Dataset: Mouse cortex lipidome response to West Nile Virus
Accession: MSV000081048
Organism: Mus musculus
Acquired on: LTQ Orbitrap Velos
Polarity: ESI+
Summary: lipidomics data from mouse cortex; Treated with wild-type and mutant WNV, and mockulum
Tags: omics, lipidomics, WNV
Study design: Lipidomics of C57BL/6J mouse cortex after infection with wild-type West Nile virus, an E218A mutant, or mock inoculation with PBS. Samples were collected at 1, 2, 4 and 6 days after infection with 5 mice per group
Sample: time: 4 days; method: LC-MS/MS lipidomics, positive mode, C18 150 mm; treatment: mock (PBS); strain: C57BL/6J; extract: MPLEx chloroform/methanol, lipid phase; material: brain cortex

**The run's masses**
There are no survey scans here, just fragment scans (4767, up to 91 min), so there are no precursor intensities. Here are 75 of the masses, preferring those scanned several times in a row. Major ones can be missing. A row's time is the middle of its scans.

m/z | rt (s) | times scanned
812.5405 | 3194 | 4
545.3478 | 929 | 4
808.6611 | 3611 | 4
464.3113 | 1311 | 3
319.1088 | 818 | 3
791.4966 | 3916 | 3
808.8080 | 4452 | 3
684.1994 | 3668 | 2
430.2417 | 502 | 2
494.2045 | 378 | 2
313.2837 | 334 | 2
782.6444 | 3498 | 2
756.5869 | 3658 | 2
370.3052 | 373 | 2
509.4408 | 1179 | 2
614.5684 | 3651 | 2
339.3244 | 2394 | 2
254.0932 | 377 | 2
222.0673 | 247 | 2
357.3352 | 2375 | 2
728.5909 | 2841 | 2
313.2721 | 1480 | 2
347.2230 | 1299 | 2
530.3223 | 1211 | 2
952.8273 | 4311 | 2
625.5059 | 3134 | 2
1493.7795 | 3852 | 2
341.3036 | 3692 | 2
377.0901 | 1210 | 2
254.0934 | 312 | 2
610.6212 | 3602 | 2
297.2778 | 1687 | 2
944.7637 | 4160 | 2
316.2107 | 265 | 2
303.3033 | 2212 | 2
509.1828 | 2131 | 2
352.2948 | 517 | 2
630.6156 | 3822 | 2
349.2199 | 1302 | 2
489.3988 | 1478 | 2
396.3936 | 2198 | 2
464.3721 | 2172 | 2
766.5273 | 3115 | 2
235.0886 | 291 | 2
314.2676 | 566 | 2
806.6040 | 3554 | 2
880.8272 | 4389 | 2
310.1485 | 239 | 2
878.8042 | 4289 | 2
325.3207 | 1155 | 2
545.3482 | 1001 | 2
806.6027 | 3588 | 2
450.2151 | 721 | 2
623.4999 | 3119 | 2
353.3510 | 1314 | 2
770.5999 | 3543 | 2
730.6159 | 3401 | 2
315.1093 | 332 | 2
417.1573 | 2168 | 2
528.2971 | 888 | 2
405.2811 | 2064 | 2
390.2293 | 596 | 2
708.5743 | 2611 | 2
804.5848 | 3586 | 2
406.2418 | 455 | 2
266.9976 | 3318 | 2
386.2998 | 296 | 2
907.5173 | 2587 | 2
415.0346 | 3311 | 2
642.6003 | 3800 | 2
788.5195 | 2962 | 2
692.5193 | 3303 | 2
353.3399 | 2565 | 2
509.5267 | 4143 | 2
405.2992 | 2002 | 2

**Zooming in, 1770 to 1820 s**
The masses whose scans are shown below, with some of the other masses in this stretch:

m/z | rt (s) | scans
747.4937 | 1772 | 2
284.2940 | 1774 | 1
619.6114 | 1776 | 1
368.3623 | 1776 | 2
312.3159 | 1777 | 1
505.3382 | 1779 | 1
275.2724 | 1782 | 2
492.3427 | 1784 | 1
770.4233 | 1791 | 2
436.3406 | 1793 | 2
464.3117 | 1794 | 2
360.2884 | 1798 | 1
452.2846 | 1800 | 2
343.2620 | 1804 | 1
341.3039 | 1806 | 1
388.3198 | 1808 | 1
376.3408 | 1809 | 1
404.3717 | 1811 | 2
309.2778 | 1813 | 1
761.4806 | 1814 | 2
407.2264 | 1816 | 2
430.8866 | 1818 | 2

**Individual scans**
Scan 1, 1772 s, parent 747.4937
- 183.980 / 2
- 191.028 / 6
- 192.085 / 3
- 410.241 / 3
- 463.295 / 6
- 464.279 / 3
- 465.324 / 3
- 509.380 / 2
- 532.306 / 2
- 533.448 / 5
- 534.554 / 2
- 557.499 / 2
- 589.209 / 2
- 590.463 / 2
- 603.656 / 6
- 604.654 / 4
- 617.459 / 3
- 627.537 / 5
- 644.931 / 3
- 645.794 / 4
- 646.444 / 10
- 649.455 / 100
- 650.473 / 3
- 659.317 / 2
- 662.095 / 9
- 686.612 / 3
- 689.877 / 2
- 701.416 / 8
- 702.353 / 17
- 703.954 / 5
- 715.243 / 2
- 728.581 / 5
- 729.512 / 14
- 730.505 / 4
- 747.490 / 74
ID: A weak lead: PA 38:4, C41H73O8P, [M+Na]+. This scan alone may not settle the call.

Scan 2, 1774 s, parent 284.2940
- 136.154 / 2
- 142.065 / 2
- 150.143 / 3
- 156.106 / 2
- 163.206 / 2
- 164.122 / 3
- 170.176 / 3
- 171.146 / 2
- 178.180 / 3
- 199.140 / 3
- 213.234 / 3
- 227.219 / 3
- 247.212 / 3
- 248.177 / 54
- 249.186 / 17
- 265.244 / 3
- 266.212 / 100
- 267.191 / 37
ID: Tentative composition C18H38NO+. This scan alone may not settle the call. Some main peaks are unassigned, so the spectrum may be mixed.

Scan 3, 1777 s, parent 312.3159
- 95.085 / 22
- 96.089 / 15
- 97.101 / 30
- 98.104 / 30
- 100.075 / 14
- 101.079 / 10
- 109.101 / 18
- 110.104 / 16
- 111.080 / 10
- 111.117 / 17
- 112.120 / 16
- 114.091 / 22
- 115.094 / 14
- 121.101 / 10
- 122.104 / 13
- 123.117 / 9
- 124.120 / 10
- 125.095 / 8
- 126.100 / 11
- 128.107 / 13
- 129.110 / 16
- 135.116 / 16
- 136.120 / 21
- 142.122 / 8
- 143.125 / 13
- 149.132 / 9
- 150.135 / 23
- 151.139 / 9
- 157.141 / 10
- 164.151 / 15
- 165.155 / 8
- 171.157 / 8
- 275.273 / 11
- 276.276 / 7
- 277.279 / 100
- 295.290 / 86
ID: Neutral losses: NH3 to 295.290, H2O + NH3 to 277.279. Fragments with one fitting formula: 111.117 C8H15+, 111.080 C7H11O+, 109.101 C8H13+, 100.075 C5H10NO+, 97.101 C7H13+, 95.085 C7H11+. No confident formula. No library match.

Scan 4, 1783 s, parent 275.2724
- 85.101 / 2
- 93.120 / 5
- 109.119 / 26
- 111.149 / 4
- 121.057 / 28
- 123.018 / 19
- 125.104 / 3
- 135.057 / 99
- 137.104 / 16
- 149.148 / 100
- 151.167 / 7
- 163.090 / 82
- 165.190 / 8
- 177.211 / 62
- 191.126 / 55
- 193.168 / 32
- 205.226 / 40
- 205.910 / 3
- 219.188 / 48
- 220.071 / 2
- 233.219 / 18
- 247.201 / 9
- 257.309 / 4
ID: Composition C20H35+; not identified further. This scan alone may not settle the call. Some main peaks are unassigned, so the spectrum may be mixed.

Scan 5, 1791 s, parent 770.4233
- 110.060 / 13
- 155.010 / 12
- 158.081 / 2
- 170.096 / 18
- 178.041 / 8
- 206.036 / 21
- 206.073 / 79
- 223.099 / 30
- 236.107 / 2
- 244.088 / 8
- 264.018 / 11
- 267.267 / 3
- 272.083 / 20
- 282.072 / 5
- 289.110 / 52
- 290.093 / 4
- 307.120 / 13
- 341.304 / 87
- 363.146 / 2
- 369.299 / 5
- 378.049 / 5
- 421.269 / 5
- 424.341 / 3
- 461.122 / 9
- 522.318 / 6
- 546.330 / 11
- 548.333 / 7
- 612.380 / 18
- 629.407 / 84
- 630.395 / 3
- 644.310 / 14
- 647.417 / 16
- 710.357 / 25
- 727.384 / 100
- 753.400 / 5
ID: Neutral losses: C2H8NO4P to 629.407. Fragments with one fitting formula: 170.096 C12H12N+, 110.060 C6H8NO+. No confident formula. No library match.

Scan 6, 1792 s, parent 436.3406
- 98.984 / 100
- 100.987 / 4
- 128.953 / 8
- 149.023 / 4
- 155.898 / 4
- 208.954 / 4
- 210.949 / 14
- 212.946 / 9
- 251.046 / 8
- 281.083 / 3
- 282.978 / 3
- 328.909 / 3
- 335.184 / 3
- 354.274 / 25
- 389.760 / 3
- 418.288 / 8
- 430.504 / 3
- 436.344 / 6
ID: Tentative composition C26H46NO4+. This scan alone may not settle the call. Some main peaks are unassigned, so the spectrum may be mixed.

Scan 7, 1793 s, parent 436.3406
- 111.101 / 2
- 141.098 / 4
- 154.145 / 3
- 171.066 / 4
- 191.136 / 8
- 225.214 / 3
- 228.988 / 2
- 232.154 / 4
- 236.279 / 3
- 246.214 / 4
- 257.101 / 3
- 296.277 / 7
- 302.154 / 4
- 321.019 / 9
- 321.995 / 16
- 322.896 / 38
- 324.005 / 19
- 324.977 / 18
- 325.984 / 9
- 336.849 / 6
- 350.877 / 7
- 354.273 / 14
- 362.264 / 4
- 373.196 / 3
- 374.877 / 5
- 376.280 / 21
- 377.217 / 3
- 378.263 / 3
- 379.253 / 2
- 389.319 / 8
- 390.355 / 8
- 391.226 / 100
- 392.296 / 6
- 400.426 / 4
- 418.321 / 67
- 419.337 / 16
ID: Tentative composition C26H46NO4+. Some main peaks are unassigned, so the spectrum may be mixed.

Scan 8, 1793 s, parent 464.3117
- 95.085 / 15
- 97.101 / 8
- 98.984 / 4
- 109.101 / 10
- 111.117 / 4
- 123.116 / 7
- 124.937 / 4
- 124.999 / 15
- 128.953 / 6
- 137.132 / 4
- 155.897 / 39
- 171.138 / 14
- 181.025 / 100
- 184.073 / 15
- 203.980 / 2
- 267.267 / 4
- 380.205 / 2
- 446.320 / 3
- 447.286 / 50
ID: Tentative composition C23H47NO6P+.
Annotated peaks:
- 95.085 C7H11+
- 97.101 C7H13+
- 109.101 C8H13+
- 111.117 C8H15+
- 123.116 C9H15+
- 124.999 C2H6O4P+
- 171.138 C10H19O2+
- 181.025 C5H10O5P+
- 184.073 C5H15NO4P+
- 267.267 C18H35O+
- 447.286 C23H44O6P+ loss of NH3

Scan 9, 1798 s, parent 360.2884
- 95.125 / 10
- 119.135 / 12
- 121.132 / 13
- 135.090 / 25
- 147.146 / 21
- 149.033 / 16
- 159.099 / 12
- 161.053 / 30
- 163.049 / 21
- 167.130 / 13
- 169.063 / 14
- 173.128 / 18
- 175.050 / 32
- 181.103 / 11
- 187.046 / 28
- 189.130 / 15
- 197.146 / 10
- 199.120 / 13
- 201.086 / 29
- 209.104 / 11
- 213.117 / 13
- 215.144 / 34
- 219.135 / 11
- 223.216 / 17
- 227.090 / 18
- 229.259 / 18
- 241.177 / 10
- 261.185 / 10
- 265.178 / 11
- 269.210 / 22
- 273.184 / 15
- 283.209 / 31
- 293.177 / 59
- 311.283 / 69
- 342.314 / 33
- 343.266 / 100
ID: Tentative composition C23H38NO2+. This scan alone may not settle the call. Some main peaks are unassigned, so the spectrum may be mixed.

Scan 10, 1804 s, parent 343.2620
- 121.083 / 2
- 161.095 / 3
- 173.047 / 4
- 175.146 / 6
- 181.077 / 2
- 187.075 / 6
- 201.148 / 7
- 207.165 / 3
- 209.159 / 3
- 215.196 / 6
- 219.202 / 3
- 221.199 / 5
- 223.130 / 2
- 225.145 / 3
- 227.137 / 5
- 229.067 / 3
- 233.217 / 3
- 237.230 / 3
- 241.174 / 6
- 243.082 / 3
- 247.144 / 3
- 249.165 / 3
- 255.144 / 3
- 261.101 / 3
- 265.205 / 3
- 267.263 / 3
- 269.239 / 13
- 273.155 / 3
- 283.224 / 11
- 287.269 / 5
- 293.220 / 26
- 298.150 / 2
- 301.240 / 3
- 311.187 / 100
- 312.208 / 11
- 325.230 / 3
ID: Composition C23H35O2+; not identified further. This scan alone may not settle the call. Some main peaks are unassigned, so the spectrum may be mixed.

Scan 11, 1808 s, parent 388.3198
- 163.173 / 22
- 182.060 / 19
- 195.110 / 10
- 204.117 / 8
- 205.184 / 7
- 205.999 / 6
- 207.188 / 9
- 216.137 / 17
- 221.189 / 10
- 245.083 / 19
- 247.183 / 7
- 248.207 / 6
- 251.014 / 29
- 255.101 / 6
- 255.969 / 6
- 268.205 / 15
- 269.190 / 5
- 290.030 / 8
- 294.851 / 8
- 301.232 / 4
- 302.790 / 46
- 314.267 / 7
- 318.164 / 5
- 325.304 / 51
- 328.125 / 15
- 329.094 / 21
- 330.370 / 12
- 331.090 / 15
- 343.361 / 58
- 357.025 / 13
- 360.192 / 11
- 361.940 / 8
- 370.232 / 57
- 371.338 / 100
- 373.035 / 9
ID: Tentative composition C25H42NO2+.

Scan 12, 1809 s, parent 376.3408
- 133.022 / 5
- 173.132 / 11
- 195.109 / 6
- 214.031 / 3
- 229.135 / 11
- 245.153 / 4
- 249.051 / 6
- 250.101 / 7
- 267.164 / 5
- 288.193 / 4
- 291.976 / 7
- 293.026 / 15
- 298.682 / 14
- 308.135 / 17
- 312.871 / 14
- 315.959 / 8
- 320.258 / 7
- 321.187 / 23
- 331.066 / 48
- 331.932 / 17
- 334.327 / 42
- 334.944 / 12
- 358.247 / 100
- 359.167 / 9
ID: Tentative composition C21H46NO4+. This scan alone may not settle the call. Some main peaks are unassigned, so the spectrum may be mixed.

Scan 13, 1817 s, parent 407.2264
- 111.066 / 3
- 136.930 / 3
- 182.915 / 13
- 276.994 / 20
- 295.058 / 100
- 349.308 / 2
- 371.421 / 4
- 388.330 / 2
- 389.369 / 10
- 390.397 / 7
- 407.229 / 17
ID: Composition C20H39O4S2+; not identified further. This scan alone may not settle the call. Some main peaks are unassigned, so the spectrum may be mixed.

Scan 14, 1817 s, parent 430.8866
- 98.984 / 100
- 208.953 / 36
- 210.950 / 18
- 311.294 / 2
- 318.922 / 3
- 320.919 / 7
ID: Likely inorganic or metal-containing ion.

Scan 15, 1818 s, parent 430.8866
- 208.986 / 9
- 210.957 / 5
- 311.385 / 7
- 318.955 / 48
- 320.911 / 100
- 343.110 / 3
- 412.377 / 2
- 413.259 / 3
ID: Likely inorganic or metal-containing ion. This scan alone may not settle the call.

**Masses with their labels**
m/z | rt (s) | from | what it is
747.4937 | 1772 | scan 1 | tentatively PA 38:4, C41H73O8P [M+Na]+
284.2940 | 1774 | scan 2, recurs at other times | tentatively C18H38NO+ (the spectrum may be mixed) (perhaps background, or a peak's tail)
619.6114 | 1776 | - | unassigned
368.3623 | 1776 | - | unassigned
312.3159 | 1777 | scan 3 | unassigned
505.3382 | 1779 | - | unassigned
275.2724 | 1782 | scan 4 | probably C20H35+ (the spectrum may be mixed)
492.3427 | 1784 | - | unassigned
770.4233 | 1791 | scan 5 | unassigned
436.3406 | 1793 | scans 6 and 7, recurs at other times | tentatively C26H46NO4+ (the spectrum may be mixed) (perhaps background, or a peak's tail)
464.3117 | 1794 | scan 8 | tentatively C23H47NO6P+
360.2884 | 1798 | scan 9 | tentatively C23H38NO2+ (the spectrum may be mixed)
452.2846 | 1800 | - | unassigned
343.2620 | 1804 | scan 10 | probably C23H35O2+ (the spectrum may be mixed)
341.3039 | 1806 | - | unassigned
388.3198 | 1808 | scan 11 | tentatively C25H42NO2+
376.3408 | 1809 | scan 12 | tentatively C21H46NO4+ (the spectrum may be mixed)
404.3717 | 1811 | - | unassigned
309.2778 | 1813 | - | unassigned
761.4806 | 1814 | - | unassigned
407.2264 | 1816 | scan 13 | probably C20H39O4S2+ (the spectrum may be mixed)
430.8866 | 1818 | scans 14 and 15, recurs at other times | probably an inorganic or metal-containing ion (perhaps background, or a peak's tail)